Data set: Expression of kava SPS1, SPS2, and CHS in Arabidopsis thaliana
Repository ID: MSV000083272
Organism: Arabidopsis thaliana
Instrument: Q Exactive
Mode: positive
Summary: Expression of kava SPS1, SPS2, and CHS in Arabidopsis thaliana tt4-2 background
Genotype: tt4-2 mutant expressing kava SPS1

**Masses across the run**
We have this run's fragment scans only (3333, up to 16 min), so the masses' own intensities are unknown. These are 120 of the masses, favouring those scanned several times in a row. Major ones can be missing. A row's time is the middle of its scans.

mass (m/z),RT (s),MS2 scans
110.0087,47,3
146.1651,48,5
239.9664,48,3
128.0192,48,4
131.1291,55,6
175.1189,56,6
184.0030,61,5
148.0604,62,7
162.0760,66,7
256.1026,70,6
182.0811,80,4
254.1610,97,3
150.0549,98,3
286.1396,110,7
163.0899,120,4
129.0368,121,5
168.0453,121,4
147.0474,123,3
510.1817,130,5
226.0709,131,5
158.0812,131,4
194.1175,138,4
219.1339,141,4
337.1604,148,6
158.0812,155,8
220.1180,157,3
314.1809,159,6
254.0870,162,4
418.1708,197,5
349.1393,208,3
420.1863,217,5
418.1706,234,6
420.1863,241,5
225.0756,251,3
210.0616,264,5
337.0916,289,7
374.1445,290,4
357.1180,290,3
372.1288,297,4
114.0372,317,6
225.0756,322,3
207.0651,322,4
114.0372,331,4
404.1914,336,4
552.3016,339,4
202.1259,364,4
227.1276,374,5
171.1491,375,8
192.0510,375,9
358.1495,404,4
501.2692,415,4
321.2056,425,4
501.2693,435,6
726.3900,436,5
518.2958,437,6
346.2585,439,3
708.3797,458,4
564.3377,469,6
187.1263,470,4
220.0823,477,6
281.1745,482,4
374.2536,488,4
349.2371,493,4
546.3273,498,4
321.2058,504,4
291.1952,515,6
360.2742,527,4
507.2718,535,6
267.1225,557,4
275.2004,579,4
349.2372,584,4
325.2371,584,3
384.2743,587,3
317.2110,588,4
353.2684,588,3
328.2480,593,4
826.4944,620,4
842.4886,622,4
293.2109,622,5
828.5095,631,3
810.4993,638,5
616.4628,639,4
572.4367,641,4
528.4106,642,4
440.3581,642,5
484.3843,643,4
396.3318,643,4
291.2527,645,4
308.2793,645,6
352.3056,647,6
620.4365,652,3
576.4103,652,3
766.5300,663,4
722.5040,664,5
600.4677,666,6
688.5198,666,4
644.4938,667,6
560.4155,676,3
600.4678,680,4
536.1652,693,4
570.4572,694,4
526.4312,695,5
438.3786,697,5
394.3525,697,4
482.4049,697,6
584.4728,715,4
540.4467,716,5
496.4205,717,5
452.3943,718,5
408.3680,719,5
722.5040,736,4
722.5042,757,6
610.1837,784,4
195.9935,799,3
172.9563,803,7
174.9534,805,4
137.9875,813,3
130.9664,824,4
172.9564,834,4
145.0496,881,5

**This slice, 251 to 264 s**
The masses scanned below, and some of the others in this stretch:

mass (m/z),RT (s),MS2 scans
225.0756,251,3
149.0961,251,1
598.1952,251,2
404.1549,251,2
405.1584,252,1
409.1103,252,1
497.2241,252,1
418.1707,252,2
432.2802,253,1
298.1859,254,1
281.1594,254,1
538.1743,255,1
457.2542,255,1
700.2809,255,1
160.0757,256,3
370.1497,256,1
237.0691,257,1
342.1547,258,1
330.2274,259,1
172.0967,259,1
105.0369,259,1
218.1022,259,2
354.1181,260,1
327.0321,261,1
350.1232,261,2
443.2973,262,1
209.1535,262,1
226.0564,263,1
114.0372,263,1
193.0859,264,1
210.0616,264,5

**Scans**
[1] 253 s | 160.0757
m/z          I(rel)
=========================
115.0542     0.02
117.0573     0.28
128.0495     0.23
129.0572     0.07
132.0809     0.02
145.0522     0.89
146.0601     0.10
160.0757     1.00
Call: Peaks explained: 146.0601 C9H8NO+, 128.0495 C9H6N+. Composition C10H10NO+; not identified further. (p = 0.99)

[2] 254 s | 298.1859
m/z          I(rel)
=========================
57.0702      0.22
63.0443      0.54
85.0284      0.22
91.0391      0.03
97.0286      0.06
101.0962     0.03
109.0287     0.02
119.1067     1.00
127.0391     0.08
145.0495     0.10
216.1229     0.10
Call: Peaks explained: 216.1229 C10H18NO4+, 145.0495 C6H9O4+, 119.1067 C6H15O2+, 85.0284 C4H5O2+, 63.0443 C2H7O2+, 57.0702 C4H9+. C12H28NO7+; most likely C12H24O7 as [M+NH4]+. No structure assigned. (p = 1.00). Likely class: Organooxygen compounds.
Ranked candidates for C12H24O7 [M+NH4]+: 2-(2-butoxyethoxy)-6-(hydroxymethyl)oxane-3,4,5-triol, CCCCOCCOC1OC(CO)C(O)C(O)C1O (in silico): 19%; not listed: 81%

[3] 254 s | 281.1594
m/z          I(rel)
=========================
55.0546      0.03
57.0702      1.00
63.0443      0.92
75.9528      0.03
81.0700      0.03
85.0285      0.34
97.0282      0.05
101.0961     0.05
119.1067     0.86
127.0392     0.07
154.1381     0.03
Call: Comes out with scan 2, and the two masses fit one molecule, C12H24O7, as [M+NH4]+ there and [M+H]+ here. That would make the ion C12H25O7+.
Ranked candidates for C12H24O7 [M+H]+: 2-(2-butoxyethoxy)-6-(hydroxymethyl)oxane-3,4,5-triol, CCCCOCCOC1OC(CO)C(O)C(O)C1O (in silico): 22%; not listed: 78%

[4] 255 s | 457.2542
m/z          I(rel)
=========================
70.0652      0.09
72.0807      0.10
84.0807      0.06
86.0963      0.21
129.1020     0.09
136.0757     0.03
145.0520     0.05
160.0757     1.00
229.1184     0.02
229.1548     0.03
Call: Candidate ion formulas, none certain: C22H37N2O8+ 0.72. Assuming C22H37N2O8+: fragments: 160.0757 C10H10NO+, 86.0963 C5H12N+. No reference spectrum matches.

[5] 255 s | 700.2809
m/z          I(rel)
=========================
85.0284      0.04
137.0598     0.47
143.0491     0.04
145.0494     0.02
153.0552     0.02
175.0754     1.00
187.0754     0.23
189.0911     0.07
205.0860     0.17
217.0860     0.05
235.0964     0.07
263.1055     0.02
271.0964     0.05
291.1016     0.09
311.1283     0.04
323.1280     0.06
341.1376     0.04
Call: Peaks explained: 187.0754 C12H11O2+, 175.0754 C11H11O2+, 137.0598 C8H9O2+. Neutral formula C32H42O16 ([M+NH4]+); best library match Pinoresinol diglucoside, SMILES COc1cc(C2OCC3C(c4ccc(OC5OC(CO)C(O)C(O)C5O)c(OC)c4)OCC23)ccc1OC1OC(CO)C(O)C(O)C1O. No standard was run, so an isomer is possible.

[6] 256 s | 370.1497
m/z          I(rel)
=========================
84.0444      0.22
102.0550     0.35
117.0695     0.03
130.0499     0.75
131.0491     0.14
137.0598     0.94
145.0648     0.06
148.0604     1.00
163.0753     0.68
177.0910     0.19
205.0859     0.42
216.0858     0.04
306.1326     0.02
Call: Peaks explained: 148.0604 C5H10NO4+, 137.0598 C8H9O2+, 130.0499 C5H8NO3+. Composition C17H24NO8+; not identified further. (p = 1.00) Likely class: Carboxylic acids and derivatives.

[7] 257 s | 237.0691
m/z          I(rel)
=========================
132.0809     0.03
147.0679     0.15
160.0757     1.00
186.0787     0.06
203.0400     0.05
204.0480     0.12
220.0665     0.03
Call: C11H13N2O2S+; most likely C11H12N2O2S as [M+H]+. No structure assigned. (p = 1.00) Likely class: Indoles and derivatives.

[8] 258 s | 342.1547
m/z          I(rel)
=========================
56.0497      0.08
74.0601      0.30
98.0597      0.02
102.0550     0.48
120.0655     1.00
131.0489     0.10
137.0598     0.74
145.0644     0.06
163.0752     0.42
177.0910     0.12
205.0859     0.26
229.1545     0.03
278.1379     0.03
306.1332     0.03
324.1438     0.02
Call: Assigned product ions: 137.0598 C8H9O2+, 120.0655 C4H10NO3+, 102.0550 C4H8NO2+. Composition C16H24NO7+; not identified further. (p = 1.00)

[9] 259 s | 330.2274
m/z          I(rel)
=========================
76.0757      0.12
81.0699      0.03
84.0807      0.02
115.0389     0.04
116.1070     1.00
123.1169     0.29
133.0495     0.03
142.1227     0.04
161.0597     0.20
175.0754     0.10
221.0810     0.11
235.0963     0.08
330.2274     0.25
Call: Peaks explained: 175.0754 C11H11O2+, 161.0597 C10H9O2+, 123.1169 C9H15+, 116.1070 C6H14NO+, 115.0389 C5H7O3+, 76.0757 C3H10NO+. C17H32NO5+; most likely C17H31NO5 as [M+H]+. No structure assigned. (p = 0.94).
Ranked candidates for C17H31NO5 [M+H]+: COCCN1C(C)(C)CC(OC(=O)CCCC(=O)O)CC1(C)C (in silico): 9%; COCCN1C(C)(C)CC(OC(=O)CCC(=O)OC)CC1(C)C (in silico): 6%; not listed: 85%

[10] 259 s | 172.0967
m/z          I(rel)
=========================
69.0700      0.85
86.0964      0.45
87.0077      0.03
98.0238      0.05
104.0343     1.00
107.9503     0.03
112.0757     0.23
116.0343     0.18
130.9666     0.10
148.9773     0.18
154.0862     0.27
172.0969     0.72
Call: Peaks explained: 154.0862 C8H12NO2+, 116.0343 C4H6NO3+, 112.0757 C6H10NO+, 104.0343 C3H6NO3+, 86.0964 C5H12N+, 69.0700 C5H9+. Composition C8H14NO3+; not identified further. May be an in-source fragment. (p = 0.99)

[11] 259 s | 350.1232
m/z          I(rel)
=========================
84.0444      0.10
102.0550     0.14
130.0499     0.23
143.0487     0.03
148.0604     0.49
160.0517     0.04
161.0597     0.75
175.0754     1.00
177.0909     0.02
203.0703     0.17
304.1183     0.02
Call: Fragments: 175.0754 C11H11O2+, 161.0597 C10H9O2+, 148.0604 C5H10NO4+. C17H20NO7+; most likely C17H19NO7 as [M+H]+. No structure assigned. (p = 0.87) Likely class: Carboxylic acids and derivatives.

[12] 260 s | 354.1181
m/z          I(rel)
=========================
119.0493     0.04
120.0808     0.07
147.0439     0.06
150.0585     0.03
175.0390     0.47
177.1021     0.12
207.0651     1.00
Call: Fragments: 207.0651 C11H11O4+, 175.0390 C10H7O3+. Composition C16H20NO8+; not identified further. (p = 1.00)

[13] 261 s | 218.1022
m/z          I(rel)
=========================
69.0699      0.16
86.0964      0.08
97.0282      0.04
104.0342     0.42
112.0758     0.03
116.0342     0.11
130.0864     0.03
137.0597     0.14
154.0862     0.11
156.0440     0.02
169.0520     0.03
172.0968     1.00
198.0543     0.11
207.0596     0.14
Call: Assigned product ions: 172.0968 C8H14NO3+, 154.0862 C8H12NO2+, 137.0597 C8H9O2+, 116.0342 C4H6NO3+, 104.0342 C3H6NO3+, 69.0699 C5H9+. C9H16NO5+; most likely C9H15NO5 as [M+H]+. No structure assigned. (p = 0.97). Likely class: Carboxylic acids and derivatives.
Ranked candidates for C9H15NO5 [M+H]+: 2-[(2-carboxyacetyl)amino]-3-methylpentanoic acid, CCC(C)C(NC(=O)CC(=O)O)C(=O)O (in silico): 19%; not listed: 81%

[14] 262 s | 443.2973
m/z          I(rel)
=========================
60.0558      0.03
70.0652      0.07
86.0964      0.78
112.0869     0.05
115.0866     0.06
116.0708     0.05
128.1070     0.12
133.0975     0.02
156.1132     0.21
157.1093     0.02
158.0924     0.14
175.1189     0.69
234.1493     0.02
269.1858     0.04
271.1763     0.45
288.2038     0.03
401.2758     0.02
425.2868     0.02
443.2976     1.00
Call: Fragment formulas: 175.1189 C6H15N4O2+, 86.0964 C5H12N+. C20H39N6O5+; most likely C20H38N6O5 as [M+H]+. No structure assigned. (p = 0.98)

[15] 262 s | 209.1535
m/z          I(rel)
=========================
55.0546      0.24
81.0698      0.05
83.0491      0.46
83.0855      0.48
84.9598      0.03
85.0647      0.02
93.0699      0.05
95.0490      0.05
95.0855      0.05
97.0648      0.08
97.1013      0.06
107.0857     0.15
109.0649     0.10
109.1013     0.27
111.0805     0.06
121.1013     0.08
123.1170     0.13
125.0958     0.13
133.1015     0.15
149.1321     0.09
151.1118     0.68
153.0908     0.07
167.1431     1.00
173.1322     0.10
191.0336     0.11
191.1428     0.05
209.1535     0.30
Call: Fragment formulas: 167.1431 C11H19O+, 151.1118 C10H15O+, 83.0855 C6H11+, 83.0491 C5H7O+. Composition C13H21O2+; not identified further. (p = 1.00)

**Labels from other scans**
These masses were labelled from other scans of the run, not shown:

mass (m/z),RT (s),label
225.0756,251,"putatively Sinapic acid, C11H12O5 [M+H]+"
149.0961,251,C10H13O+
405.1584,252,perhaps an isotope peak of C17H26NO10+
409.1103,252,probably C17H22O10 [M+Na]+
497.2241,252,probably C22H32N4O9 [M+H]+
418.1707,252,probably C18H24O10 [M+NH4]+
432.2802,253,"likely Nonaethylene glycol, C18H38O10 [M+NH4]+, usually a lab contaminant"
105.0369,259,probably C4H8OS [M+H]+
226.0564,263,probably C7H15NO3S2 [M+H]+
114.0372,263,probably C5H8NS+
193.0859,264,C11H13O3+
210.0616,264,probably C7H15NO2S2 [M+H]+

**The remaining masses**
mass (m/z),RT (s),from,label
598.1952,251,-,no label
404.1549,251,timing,probably [M+NH4]+ of the molecule that gives 409.1103 (C17H22O10)
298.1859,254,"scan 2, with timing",probably [M+NH4]+ of the molecule that gives 281.1594 (C12H24O7)
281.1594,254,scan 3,probably C12H24O7 [M+H]+
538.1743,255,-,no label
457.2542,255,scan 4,no label
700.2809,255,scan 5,"putatively Pinoresinol diglucoside or an isomer, C32H42O16 [M+NH4]+"
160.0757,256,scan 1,C10H10NO+
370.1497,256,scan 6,C17H24NO8+
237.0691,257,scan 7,probably C11H12N2O2S [M+H]+
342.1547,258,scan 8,C16H24NO7+
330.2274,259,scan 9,probably C17H31NO5 [M+H]+
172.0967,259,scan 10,C8H14NO3+
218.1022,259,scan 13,probably C9H15NO5 [M+H]+
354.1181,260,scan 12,C16H20NO8+
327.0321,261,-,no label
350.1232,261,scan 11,probably C17H19NO7 [M+H]+
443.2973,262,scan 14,probably C20H38N6O5 [M+H]+
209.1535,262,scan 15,C13H21O2+

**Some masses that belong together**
- At 252 s, 2 masses probably come from one molecule, C17H22O10: 409.1103 [M+Na]+ and 404.1549 [M+NH4]+.
- At 254 s, 2 masses probably come from one molecule, C12H24O7: 281.1594 [M+H]+ and 298.1859 [M+NH4]+.